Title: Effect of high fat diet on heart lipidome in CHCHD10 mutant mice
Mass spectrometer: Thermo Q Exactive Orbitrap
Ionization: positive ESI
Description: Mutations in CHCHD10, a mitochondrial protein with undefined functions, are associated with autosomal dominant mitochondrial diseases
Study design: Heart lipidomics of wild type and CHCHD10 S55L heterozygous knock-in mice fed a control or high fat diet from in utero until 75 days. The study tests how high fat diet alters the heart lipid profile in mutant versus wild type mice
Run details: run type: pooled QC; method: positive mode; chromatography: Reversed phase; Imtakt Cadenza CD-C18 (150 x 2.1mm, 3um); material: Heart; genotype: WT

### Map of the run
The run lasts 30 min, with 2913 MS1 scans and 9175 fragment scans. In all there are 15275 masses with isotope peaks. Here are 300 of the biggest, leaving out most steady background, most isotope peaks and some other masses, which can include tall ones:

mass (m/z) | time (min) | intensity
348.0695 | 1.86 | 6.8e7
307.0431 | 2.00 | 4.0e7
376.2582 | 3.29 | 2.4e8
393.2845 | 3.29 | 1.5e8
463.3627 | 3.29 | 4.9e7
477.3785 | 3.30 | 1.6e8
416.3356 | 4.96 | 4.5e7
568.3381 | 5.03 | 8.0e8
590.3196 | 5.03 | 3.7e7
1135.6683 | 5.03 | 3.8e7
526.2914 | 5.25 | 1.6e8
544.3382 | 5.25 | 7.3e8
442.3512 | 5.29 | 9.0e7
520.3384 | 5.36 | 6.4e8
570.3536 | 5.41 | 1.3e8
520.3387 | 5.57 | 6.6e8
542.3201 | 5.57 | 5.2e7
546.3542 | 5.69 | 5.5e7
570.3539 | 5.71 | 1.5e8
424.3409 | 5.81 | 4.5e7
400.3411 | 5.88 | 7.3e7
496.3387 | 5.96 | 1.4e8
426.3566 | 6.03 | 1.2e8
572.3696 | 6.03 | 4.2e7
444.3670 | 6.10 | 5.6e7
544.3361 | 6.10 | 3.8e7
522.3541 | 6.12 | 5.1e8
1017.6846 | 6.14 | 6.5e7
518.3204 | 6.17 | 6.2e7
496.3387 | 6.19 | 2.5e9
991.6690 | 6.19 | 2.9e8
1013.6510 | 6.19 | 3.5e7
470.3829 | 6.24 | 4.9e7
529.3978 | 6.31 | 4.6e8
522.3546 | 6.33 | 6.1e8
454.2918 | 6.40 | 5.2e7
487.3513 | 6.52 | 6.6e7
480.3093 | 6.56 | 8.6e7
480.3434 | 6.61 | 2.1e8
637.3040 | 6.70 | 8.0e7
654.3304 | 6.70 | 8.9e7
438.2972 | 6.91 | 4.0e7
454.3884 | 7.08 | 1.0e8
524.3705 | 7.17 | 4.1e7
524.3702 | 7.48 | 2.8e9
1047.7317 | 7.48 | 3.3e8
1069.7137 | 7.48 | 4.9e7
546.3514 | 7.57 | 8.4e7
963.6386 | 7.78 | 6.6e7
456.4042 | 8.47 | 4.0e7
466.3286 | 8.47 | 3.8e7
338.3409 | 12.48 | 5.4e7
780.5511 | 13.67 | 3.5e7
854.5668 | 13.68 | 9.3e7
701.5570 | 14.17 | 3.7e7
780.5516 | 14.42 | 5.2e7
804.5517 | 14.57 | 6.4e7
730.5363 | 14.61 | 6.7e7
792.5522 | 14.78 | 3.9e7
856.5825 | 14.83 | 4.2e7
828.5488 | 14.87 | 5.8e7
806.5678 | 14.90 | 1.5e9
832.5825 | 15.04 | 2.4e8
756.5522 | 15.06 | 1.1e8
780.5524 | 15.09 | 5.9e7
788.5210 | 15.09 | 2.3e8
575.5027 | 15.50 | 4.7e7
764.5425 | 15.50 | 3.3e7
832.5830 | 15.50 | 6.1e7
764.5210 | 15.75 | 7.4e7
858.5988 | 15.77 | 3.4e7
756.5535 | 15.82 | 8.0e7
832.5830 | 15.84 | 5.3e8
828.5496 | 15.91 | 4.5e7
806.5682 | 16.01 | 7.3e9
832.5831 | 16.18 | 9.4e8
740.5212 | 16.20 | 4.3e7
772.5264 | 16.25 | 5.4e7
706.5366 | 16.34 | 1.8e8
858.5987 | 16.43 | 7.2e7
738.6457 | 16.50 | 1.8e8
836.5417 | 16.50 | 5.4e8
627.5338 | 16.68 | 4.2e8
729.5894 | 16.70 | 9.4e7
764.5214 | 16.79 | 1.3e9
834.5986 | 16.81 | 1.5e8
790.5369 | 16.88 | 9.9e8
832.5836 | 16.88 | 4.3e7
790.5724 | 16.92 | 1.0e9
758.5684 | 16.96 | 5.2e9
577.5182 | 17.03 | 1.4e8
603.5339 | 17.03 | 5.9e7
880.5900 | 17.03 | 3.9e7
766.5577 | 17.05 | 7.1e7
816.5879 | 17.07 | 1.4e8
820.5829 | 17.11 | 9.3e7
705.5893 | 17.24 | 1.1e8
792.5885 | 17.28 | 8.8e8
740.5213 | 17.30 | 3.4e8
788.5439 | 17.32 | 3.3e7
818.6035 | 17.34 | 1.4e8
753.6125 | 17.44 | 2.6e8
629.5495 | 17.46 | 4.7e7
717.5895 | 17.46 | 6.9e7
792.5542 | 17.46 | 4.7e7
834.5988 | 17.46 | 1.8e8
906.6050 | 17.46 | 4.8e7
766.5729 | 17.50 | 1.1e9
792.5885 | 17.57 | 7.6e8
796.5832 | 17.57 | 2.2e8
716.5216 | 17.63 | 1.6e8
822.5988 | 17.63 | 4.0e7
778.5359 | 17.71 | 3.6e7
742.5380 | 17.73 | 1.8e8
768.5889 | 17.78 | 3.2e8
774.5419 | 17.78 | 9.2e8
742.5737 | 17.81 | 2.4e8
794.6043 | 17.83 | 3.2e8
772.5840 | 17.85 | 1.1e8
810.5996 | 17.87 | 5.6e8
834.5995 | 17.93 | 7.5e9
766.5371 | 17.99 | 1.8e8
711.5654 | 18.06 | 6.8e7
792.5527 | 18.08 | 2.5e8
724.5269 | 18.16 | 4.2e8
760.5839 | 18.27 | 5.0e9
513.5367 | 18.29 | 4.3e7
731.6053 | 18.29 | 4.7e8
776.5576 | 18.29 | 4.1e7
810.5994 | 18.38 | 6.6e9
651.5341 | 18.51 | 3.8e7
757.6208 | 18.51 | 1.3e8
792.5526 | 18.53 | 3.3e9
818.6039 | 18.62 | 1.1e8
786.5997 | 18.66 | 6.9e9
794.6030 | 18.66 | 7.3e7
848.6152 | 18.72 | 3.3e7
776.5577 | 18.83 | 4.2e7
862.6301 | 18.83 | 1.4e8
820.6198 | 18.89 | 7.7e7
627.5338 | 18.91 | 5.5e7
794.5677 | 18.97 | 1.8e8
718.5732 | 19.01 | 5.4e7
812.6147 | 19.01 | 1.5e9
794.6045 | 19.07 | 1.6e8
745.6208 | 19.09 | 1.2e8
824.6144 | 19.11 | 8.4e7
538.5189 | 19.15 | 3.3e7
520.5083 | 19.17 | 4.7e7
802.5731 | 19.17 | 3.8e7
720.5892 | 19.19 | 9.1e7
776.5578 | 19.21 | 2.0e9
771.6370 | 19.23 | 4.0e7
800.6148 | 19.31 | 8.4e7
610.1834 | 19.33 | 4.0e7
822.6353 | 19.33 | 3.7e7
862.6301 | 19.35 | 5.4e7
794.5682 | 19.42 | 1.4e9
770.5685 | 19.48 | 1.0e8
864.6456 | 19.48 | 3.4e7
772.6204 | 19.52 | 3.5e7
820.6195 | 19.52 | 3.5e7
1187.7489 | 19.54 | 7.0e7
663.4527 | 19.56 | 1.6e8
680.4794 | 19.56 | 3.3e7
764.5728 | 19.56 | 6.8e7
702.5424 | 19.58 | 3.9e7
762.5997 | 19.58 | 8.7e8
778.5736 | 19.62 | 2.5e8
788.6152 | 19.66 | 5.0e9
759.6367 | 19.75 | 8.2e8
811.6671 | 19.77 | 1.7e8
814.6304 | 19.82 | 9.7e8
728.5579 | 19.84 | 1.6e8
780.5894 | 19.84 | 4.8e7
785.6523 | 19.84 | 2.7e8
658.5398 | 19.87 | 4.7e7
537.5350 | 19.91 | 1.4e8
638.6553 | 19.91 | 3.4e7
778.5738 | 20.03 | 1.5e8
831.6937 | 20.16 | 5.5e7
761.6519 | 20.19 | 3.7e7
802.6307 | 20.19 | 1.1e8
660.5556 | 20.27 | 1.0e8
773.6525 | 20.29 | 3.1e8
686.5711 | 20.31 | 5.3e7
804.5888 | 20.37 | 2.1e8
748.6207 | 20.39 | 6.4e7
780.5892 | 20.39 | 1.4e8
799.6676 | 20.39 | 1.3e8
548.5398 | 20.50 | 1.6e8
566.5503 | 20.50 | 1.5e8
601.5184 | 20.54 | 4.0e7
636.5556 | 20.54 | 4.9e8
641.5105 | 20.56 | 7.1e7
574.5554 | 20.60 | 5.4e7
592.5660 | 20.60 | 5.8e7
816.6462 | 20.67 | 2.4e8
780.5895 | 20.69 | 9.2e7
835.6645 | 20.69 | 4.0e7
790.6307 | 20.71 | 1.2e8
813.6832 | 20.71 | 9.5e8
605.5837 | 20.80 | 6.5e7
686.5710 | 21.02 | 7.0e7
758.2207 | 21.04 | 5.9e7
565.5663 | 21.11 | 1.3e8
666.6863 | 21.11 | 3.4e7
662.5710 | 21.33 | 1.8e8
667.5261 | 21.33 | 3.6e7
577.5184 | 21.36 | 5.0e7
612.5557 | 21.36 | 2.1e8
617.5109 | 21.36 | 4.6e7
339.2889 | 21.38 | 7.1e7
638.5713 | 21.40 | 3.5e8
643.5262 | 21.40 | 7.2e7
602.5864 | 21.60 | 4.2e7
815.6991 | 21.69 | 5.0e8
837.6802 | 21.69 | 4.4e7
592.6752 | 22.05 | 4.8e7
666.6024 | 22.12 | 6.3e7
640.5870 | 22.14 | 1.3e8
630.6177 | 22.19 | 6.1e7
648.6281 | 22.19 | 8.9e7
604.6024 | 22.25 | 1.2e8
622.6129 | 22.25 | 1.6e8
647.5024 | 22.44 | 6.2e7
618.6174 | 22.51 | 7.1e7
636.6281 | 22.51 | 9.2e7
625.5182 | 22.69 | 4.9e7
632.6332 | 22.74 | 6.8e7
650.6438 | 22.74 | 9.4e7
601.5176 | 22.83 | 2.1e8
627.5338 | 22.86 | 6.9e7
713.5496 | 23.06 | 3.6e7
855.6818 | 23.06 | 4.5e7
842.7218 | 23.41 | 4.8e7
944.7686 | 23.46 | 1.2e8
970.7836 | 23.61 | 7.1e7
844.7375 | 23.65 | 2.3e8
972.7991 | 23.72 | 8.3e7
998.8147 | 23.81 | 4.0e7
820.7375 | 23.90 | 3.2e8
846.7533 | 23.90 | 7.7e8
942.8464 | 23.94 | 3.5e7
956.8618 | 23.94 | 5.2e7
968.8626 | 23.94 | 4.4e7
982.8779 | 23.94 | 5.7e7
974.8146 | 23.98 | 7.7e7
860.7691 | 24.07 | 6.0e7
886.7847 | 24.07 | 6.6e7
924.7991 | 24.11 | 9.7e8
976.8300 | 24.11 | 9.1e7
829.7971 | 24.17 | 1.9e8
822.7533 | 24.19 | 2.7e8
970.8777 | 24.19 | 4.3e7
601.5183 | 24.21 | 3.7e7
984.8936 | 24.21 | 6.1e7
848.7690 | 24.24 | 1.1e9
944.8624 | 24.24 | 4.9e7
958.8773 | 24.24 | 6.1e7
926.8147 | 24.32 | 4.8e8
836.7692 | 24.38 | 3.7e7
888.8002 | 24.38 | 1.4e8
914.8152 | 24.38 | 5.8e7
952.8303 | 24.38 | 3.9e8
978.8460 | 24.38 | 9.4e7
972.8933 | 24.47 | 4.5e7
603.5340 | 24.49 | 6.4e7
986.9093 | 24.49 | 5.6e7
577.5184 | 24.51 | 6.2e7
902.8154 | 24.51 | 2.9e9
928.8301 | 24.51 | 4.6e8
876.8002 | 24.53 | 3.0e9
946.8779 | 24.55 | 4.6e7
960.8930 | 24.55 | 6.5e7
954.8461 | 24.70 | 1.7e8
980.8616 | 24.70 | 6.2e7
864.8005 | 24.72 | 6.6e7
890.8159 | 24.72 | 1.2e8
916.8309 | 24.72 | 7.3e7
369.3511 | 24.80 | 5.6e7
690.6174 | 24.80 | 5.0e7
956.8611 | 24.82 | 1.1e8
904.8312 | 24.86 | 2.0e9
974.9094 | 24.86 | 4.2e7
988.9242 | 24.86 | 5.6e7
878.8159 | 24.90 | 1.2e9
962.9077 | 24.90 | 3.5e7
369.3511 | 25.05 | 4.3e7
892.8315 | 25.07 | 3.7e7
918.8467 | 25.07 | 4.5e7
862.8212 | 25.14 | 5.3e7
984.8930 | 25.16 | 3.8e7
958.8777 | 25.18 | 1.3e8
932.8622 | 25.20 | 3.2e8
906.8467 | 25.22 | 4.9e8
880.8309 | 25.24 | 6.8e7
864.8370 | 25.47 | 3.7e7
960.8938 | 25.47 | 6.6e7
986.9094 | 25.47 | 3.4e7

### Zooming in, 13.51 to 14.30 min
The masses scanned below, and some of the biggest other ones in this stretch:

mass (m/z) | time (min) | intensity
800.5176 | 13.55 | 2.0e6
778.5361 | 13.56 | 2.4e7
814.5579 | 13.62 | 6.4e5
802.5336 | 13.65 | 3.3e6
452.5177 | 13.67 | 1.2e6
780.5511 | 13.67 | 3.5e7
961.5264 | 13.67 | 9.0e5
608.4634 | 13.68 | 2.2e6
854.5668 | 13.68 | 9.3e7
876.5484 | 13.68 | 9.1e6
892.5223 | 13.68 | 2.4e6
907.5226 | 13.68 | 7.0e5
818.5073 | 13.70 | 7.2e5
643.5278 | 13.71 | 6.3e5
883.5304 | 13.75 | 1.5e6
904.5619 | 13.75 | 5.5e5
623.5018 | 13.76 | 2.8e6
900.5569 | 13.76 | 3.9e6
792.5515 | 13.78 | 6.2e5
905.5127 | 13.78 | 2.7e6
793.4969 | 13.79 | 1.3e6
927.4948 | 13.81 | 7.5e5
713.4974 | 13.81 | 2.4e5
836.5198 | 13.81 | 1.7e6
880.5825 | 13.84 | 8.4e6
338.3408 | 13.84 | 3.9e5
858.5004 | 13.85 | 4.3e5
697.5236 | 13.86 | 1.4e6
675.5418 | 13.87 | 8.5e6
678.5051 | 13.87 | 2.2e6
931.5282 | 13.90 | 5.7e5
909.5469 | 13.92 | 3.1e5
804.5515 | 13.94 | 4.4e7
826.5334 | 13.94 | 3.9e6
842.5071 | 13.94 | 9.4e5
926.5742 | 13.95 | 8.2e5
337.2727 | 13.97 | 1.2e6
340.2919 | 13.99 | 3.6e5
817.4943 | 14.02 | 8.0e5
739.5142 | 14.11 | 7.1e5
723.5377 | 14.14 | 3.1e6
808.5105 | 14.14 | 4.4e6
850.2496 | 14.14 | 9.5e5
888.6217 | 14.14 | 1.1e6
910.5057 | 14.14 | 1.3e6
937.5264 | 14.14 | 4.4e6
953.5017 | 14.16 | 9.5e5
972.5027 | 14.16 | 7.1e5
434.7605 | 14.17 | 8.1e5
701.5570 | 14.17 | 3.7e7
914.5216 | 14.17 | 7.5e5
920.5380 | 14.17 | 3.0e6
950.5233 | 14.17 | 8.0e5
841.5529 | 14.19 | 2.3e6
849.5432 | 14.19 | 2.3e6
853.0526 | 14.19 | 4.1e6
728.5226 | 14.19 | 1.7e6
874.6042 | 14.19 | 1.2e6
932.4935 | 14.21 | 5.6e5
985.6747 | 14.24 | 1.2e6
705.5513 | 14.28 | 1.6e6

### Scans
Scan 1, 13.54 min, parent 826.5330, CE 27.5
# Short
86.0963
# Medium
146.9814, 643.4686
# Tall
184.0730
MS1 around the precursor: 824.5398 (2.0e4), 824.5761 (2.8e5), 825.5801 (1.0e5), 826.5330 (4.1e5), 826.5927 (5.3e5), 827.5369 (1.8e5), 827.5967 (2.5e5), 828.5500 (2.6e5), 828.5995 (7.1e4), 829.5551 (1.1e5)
Ion formula C46H78NNaO8P+; adduct and structure open. Another ion of the same compound would help confirm this. (p = 0.98).
Peak formulas, by exact mass:
  146.9814: C2H5NaO4P+
  86.0963: C5H12N+

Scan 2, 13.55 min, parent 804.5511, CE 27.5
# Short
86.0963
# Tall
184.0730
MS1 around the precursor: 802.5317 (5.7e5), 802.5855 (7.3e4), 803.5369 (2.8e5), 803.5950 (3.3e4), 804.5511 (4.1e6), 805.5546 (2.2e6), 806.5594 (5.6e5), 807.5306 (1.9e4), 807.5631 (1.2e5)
[M+H]+ of PC 38:7, C46H78NO8P. (p = 1.00).
Peak formulas, by exact mass:
  86.0963: C5H12N+

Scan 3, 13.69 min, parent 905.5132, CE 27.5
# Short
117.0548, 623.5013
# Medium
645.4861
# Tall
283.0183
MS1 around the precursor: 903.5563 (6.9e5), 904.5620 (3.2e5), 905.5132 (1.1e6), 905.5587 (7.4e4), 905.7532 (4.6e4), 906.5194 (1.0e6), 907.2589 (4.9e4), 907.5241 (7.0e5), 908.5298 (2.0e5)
[M+Na]+ of PI 38:6, C47H79O13P. (p = 0.96).
Peak formulas, by exact mass:
  283.0183: C6H13NaO9P+
  117.0548: C5H9O3+

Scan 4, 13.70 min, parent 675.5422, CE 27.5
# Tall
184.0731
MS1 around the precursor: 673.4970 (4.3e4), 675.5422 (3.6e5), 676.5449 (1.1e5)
Likely formula C37H75N2O6P ([M+H]+, ion C37H76N2O6P+). (p = 0.95)

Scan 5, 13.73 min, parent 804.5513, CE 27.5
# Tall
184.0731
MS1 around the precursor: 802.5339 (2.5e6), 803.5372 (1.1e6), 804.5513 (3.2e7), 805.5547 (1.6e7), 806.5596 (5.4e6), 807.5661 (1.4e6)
[M+H]+ of PC 38:7, C46H78NO8P. (p = 1.00)

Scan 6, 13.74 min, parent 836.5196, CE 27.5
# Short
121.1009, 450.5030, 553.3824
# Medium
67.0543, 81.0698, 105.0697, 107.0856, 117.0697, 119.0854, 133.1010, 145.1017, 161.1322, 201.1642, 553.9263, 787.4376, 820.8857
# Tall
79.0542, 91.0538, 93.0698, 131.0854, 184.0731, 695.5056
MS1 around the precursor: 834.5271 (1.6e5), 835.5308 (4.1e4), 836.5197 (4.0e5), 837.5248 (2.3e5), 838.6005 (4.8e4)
The ion is best explained as C49H75NO8P+.
Peak formulas, by exact mass:
  695.5056: C47H67O4+
  450.5030: C31H64N+
  201.1642: C15H21+
  161.1322: C12H17+
  145.1017: C11H13+
  133.1010: C10H13+
  131.0854: C10H11+
  121.1009: C9H13+
  119.0854: C9H11+
  117.0697: C9H9+
  107.0856: C8H11+
  105.0697: C8H9+
  93.0698: C7H9+
  91.0538: C7H7+
  81.0698: C6H9+
  79.0542: C6H7+
  67.0543: C5H7+

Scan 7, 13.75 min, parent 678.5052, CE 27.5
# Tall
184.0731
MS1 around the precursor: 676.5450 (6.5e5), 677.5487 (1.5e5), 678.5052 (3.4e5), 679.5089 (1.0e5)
Likely formula C36H72NO8P ([M+H]+, ion C36H73NO8P+). (p = 1.00)

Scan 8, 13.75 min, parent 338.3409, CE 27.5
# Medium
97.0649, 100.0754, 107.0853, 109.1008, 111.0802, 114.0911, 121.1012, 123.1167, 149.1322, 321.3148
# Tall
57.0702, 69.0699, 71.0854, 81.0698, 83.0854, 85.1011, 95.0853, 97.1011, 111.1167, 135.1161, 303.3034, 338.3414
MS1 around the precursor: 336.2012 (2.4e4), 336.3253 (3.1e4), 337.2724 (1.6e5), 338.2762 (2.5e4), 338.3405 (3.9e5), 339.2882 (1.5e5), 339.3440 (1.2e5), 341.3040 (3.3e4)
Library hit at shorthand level: FA 22:1 amide | C22H43NO | [M+H]+.
Peak formulas, by exact mass:
  338.3414: precursor
  321.3148: C22H41O+ (NH3 lost)
  303.3034: C22H39+ (H2O + NH3 lost)
  149.1322: C11H17+
  135.1161: C10H15+
  123.1167: C9H15+
  121.1012: C9H13+
  114.0911: C6H12NO+
  111.1167: C8H15+
  111.0802: C7H11O+
  109.1008: C8H13+
  107.0853: C8H11+
  100.0754: C5H10NO+
  97.1011: C7H13+
  97.0649: C6H9O+
  95.0853: C7H11+
  85.1011: C6H13+
  83.0854: C6H11+
  81.0698: C6H9+
  71.0854: C5H11+
  69.0699: C5H9+
  57.0702: C4H9+

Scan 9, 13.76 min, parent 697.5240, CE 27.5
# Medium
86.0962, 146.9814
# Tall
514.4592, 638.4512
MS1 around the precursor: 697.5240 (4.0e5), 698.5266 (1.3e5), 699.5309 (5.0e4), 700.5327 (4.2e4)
Elutes with scan 4, and together they fit one molecule, C37H75N2O6P, as [M+H]+ there and [M+Na]+ here. [M+Na]+ of SM 32:1;O2, C37H75N2O6P. (p = 0.97).
Peak formulas, by exact mass:
  638.4512: C34H66NNaO6P+ (C3H9N lost)
  146.9814: C2H5NaO4P+
  86.0962: C5H12N+

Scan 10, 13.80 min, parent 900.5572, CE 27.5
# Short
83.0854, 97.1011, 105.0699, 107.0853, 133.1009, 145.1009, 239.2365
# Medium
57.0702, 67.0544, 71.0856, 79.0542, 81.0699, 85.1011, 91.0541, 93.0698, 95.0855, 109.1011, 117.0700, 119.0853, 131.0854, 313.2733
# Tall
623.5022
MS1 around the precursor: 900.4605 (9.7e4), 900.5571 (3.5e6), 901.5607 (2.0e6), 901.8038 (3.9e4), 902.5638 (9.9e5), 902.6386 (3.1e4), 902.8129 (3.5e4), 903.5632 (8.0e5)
Elutes with scan 3, and the two masses fit one molecule, C47H79O13P, as [M+Na]+ there and [M+NH4]+ here. [M+NH4]+ of PI 38:6, C47H79O13P (rule-based lipid annotation).
Peak formulas, by exact mass:
  313.2733: C19H37O3+
  239.2365: C16H31O+
  145.1009: C11H13+
  133.1009: C10H13+
  131.0854: C10H11+
  119.0853: C9H11+
  117.0700: C9H9+
  109.1011: C8H13+
  107.0853: C8H11+
  105.0699: C8H9+
  97.1011: C7H13+
  95.0855: C7H11+
  93.0698: C7H9+
  91.0541: C7H7+
  85.1011: C6H13+
  83.0854: C6H11+
  81.0699: C6H9+
  79.0542: C6H7+
  71.0856: C5H11+
  67.0544: C5H7+
  57.0702: C4H9+

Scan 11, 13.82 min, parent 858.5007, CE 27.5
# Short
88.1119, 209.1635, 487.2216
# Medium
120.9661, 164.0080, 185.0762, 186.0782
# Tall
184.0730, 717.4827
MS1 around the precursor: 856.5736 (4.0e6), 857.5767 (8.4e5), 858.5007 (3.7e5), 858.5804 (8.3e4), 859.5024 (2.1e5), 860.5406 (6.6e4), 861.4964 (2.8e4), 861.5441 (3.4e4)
Ion formula probably C49H74NNaO8P+. Another ion of the same compound would help confirm this. (p = 0.76).
Peak formulas, by exact mass:
  487.2216: C25H37NaO6P+
  164.0080: C2H8NNaO4P+
  88.1119: C5H14N+

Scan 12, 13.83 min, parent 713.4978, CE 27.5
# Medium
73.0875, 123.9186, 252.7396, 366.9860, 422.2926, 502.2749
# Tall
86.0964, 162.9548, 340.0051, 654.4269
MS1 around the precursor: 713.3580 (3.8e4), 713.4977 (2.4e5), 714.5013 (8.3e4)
Comes out with scan 9, and the two masses fit one molecule, C37H75N2O6P, as [M+Na]+ there and [M+K]+ here. Likely the lipid SM 32:1;O2 (C37H75N2O6P, [M+K]+). Another ion of the same compound would help confirm this. (p = 0.88).
Peak formulas, by exact mass:
  654.4269: C34H66KNO6P+ (C3H9N lost)
  86.0964: C5H12N+

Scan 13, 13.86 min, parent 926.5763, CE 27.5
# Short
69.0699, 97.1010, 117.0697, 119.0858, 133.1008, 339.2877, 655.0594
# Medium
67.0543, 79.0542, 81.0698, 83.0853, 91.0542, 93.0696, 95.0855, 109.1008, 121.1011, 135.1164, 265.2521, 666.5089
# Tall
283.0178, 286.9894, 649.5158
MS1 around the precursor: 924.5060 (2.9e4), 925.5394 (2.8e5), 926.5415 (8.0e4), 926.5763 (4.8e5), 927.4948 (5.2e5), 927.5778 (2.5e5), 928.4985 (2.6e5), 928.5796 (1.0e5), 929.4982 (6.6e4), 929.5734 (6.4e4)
Ion formula C49H85NO13P+; adduct and structure open. (p = 0.98).
Peak formulas, by exact mass:
  339.2877: C21H39O3+
  265.2521: C18H33O+
  135.1164: C10H15+
  133.1008: C10H13+
  121.1011: C9H13+
  119.0858: C9H11+
  117.0697: C9H9+
  109.1008: C8H13+
  97.1010: C7H13+
  95.0855: C7H11+
  93.0696: C7H9+
  91.0542: C7H7+
  83.0853: C6H11+
  81.0698: C6H9+
  79.0542: C6H7+
  69.0699: C5H9+
  67.0543: C5H7+

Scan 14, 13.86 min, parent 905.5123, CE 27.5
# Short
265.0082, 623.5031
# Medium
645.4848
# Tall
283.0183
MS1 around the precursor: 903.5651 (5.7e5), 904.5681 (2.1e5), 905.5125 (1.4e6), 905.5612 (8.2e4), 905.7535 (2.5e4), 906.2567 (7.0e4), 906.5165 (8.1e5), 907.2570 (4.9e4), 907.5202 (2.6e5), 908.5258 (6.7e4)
[M+Na]+ of PI 38:6, C47H79O13P. (p = 0.97).
Peak formulas, by exact mass:
  283.0183: C6H13NaO9P+
  265.0082: C6H11NaO8P+

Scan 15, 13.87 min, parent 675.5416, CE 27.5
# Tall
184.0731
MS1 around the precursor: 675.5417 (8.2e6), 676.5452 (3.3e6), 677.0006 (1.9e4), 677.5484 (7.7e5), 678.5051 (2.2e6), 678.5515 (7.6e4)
Comes out with scan 9, and together they fit one molecule, C37H75N2O6P, as [M+Na]+ there and [M+H]+ here. That would make the ion C37H76N2O6P+.

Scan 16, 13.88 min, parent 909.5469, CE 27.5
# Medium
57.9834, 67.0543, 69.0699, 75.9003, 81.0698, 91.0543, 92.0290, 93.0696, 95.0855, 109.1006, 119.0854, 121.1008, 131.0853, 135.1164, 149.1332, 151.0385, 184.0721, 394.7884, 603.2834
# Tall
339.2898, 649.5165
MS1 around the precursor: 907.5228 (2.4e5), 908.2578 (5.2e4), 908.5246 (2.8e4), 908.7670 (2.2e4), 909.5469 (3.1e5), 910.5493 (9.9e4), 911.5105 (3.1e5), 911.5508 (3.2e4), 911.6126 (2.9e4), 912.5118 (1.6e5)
Appears at about the same time as scan 13, and together they fit one molecule, C49H81O13P, as [M+NH4]+ there and [M+H]+ here. Likely the lipid PI 40:7 (C49H81O13P, [M+H]+). (p = 0.71).
Peak formulas, by exact mass:
  339.2898: C21H39O3+
  151.0385: C8H7O3+
  149.1332: C11H17+
  135.1164: C10H15+
  131.0853: C10H11+
  121.1008: C9H13+
  119.0854: C9H11+
  109.1006: C8H13+
  95.0855: C7H11+
  93.0696: C7H9+
  91.0543: C7H7+
  81.0698: C6H9+
  69.0699: C5H9+
  67.0543: C5H7+

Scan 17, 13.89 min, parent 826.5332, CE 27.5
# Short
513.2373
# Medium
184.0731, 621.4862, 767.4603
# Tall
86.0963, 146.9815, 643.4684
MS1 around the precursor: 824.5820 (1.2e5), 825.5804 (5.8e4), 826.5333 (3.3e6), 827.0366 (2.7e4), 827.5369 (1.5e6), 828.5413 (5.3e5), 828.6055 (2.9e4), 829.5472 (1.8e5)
Likely formula C46H78NO8P ([M+Na]+, ion C46H78NNaO8P+). (p = 0.96).
Peak formulas, by exact mass:
  767.4603: C43H69NaO8P+ (C3H9N lost)
  513.2373: C27H39NaO6P+
  146.9815: C2H5NaO4P+
  86.0963: C5H12N+

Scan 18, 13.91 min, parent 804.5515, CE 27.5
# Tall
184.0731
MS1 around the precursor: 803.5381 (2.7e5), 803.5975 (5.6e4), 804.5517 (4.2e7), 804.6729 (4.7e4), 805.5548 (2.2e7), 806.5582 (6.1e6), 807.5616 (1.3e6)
Likely formula C46H78NO8P ([M+H]+, ion C46H79NO8P+). (p = 0.98) Likely class: Glycerophospholipids.

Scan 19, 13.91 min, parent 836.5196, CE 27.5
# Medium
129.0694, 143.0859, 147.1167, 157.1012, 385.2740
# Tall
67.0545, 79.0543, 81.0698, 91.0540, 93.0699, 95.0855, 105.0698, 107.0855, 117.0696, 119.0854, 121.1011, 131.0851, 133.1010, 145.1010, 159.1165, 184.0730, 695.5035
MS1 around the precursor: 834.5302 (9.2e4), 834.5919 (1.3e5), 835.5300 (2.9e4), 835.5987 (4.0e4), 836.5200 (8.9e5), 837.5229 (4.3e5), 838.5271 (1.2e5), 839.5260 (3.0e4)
Ion formula C49H75NO8P+; adduct and structure open. (p = 0.95).
Peak formulas, by exact mass:
  695.5035: C47H67O4+
  385.2740: C25H37O3+
  159.1165: C12H15+
  157.1012: C12H13+
  147.1167: C11H15+
  145.1010: C11H13+
  143.0859: C11H11+
  133.1010: C10H13+
  131.0851: C10H11+
  129.0694: C10H9+
  121.1011: C9H13+
  119.0854: C9H11+
  117.0696: C9H9+
  107.0855: C8H11+
  105.0698: C8H9+
  95.0855: C7H11+
  93.0699: C7H9+
  91.0540: C7H7+
  81.0698: C6H9+
  79.0543: C6H7+
  67.0545: C5H7+

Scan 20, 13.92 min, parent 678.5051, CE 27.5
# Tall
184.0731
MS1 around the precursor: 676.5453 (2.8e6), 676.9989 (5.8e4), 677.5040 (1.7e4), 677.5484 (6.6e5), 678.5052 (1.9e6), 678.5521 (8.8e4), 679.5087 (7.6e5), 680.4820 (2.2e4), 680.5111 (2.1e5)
Likely formula C36H72NO8P ([M+H]+, ion C36H73NO8P+). (p = 1.00)

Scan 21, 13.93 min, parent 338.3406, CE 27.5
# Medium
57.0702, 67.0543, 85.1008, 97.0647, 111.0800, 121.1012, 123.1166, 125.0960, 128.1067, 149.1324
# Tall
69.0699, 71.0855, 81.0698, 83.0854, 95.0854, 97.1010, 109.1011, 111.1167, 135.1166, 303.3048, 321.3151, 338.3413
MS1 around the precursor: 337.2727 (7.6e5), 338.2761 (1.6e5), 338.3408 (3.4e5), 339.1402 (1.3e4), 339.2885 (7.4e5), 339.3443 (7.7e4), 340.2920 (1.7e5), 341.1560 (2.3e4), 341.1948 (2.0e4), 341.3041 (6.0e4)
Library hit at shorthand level: FA 22:1 amide | C22H43NO | [M+H]+.
Peak formulas, by exact mass:
  338.3413: precursor
  321.3151: C22H41O+ (NH3 lost)
  303.3048: C22H39+ (H2O + NH3 lost)
  149.1324: C11H17+
  135.1166: C10H15+
  128.1067: C7H14NO+
  125.0960: C8H13O+
  123.1166: C9H15+
  121.1012: C9H13+
  111.1167: C8H15+
  111.0800: C7H11O+
  109.1011: C8H13+
  97.1010: C7H13+
  97.0647: C6H9O+
  95.0854: C7H11+
  85.1008: C6H13+
  83.0854: C6H11+
  81.0698: C6H9+
  71.0855: C5H11+
  69.0699: C5H9+
  67.0543: C5H7+
  57.0702: C4H9+

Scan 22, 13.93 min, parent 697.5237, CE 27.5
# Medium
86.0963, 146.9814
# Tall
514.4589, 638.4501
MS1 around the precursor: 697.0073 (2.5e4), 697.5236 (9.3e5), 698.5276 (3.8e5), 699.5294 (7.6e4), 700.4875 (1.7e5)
This mass peaks at the same time as that of scan 4, and together they fit one molecule, C37H75N2O6P, as [M+H]+ there and [M+Na]+ here. [M+Na]+ of SM 32:1;O2, C37H75N2O6P. (p = 0.97).
Peak formulas, by exact mass:
  638.4501: C34H66NNaO6P+ (C3H9N lost)
  514.4589: C32H61NNaO2+
  146.9814: C2H5NaO4P+
  86.0963: C5H12N+

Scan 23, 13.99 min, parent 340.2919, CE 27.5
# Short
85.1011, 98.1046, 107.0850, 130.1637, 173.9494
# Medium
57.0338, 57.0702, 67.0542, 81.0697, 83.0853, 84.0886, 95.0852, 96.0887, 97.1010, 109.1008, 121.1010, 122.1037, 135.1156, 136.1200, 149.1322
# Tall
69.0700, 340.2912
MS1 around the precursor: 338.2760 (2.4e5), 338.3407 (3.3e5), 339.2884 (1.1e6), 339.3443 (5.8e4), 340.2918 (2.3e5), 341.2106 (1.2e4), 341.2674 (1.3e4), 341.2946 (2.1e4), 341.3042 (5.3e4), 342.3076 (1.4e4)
Likely the lipid MG 18:1 (C21H40O4, [M+H-H2O]+). The selected precursor is its M+1 isotope peak. (p = 0.90)

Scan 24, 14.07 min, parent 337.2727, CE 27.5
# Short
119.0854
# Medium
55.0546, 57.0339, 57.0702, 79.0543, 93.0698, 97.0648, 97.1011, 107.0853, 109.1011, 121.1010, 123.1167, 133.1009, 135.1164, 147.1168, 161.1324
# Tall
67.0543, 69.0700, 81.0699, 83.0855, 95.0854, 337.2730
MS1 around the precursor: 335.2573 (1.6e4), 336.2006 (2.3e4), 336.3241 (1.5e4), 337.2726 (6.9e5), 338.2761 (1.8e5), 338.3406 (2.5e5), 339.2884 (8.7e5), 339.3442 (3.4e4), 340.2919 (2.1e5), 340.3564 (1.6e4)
Ion formula C21H37O3+; adduct and structure open. (p = 1.00).
Peak formulas, by exact mass:
  337.2730: precursor
  161.1324: C12H17+
  147.1168: C11H15+
  135.1164: C10H15+
  133.1009: C10H13+
  123.1167: C9H15+
  121.1010: C9H13+
  119.0854: C9H11+
  109.1011: C8H13+
  107.0853: C8H11+
  97.1011: C7H13+
  97.0648: C6H9O+
  95.0854: C7H11+
  93.0698: C7H9+
  83.0855: C6H11+
  81.0699: C6H9+
  79.0543: C6H7+
  69.0700: C5H9+
  67.0543: C5H7+
  57.0702: C4H9+
  57.0339: C3H5O+
  55.0546: C4H7+

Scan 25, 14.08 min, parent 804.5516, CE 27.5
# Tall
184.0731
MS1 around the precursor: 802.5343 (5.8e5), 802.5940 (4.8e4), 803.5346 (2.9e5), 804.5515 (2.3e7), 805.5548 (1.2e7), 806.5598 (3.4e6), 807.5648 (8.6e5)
[M+H]+ of PC 38:7, C46H78NO8P. (p = 1.00)

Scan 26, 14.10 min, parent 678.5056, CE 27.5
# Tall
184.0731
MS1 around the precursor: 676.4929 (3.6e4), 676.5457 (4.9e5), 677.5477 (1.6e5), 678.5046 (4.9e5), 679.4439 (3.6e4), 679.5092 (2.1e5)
Likely formula C36H72NO8P ([M+H]+, ion C36H73NO8P+). (p = 1.00)

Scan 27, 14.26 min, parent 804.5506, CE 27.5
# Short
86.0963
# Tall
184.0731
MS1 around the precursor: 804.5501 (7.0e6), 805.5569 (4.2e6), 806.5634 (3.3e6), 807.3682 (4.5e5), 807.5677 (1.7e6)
Likely formula C46H78NO8P ([M+H]+, ion C46H79NO8P+). (p = 0.98).
Peak formulas, by exact mass:
  86.0963: C5H12N+

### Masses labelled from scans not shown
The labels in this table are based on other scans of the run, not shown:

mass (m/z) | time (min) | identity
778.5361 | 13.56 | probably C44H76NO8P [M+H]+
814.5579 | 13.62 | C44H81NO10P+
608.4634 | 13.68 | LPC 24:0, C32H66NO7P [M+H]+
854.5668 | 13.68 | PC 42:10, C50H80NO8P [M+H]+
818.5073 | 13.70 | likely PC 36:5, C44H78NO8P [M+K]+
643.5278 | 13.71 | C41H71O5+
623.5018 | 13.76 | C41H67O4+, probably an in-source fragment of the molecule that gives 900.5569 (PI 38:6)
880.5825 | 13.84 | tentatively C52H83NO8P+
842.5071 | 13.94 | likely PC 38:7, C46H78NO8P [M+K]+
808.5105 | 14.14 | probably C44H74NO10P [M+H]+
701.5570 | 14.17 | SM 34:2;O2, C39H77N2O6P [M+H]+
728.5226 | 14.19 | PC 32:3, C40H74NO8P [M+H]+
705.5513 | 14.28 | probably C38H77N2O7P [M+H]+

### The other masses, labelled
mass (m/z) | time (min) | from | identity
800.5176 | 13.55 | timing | probably [M+Na]+ of the molecule that gives 778.5361 (C44H76NO8P)
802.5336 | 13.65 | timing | probably [M+Na]+ of the molecule that gives 818.5073 (likely PC 36:5)
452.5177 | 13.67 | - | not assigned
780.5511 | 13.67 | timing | probably [M+H]+ of the molecule that gives 818.5073 (likely PC 36:5)
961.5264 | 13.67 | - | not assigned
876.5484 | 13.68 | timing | probably [M+Na]+ of the molecule that gives 854.5668 (PC 42:10)
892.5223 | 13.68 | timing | probably [M+K]+ of the molecule that gives 854.5668 (PC 42:10)
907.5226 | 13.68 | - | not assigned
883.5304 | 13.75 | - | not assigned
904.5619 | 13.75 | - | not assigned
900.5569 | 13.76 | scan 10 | PI 38:6, C47H79O13P [M+NH4]+
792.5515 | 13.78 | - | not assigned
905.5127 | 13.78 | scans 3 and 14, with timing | probably [M+Na]+ of the molecule that gives 900.5569 (PI 38:6)
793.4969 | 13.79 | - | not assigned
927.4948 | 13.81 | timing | probably [M+2Na-H]+ of the molecule that gives 900.5569 (PI 38:6)
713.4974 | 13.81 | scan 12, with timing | probably [M+K]+ of the molecule that gives 697.5236 (SM 32:1;O2)
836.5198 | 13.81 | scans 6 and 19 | C49H75NO8P+
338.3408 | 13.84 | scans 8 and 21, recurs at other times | putatively FA 22:1 amide, C22H43NO [M+H]+, usually a lab contaminant (perhaps background, or a peak's tail)
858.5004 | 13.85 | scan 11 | tentatively C49H74NNaO8P+
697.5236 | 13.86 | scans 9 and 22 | SM 32:1;O2, C37H75N2O6P [M+Na]+
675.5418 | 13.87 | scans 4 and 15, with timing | probably [M+H]+ of the molecule that gives 697.5236 (SM 32:1;O2)
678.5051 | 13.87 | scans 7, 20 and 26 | probably C36H72NO8P [M+H]+
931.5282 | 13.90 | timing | probably [M+Na]+ of the molecule that gives 909.5469 (likely PI 40:7)
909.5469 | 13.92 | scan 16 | likely PI 40:7, C49H81O13P [M+H]+
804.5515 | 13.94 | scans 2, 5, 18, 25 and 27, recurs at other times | PC 38:7, C46H78NO8P [M+H]+ (perhaps background, or a peak's tail)
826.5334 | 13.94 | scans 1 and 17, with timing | probably [M+Na]+ of the molecule that gives 842.5071 (likely PC 38:7)
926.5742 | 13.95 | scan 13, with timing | probably [M+NH4]+ of the molecule that gives 909.5469 (likely PI 40:7)
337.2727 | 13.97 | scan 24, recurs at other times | C21H37O3+ (perhaps background, or a peak's tail)
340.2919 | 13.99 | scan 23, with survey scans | probably an isotope peak of 339.2885
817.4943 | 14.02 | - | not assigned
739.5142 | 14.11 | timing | probably [M+K]+ of the molecule that gives 701.5570 (SM 34:2;O2)
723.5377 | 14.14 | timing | probably [M+Na]+ of the molecule that gives 701.5570 (SM 34:2;O2)
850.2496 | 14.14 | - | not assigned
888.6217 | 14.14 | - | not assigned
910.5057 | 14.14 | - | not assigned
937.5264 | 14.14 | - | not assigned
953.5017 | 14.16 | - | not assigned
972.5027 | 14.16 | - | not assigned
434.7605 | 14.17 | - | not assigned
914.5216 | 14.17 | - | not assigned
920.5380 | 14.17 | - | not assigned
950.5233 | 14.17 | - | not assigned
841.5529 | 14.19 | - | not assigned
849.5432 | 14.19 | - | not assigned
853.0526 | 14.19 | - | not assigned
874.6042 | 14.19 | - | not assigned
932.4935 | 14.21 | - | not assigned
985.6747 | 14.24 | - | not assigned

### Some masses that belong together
- At 13.56 min, 2 masses probably come from one molecule, C44H76NO8P: 778.5361 [M+H]+ and 800.5176 [M+Na]+.
- At 13.68 min, 3 masses probably come from one molecule, PC 42:10 (C50H80NO8P): 854.5668 [M+H]+, 876.5484 [M+Na]+ and 892.5223 [M+K]+.
- At 13.70 min, 3 masses probably come from one molecule, likely PC 36:5 (C44H78NO8P): 818.5073 [M+K]+, 780.5511 [M+H]+ and 802.5336 [M+Na]+.
- At 13.76 min, 4 masses probably come from one molecule, PI 38:6 (C47H79O13P): 900.5569 [M+NH4]+, 905.5127 [M+Na]+, 927.4948 [M+2Na-H]+ and 623.5018 fragment.
- At 13.86 min, 3 masses probably come from one molecule, SM 32:1;O2 (C37H75N2O6P): 697.5236 [M+Na]+, 675.5418 [M+H]+ and 713.4974 [M+K]+.
- At 13.92 min, 3 masses probably come from one molecule, likely PI 40:7 (C49H81O13P): 909.5469 [M+H]+, 931.5282 [M+Na]+ and 926.5742 [M+NH4]+.
- At 13.94 min, 2 masses probably come from one molecule, likely PC 38:7 (C46H78NO8P): 842.5071 [M+K]+ and 826.5334 [M+Na]+.
- At 14.17 min, 3 masses probably come from one molecule, SM 34:2;O2 (C39H77N2O6P): 701.5570 [M+H]+, 723.5377 [M+Na]+ and 739.5142 [M+K]+.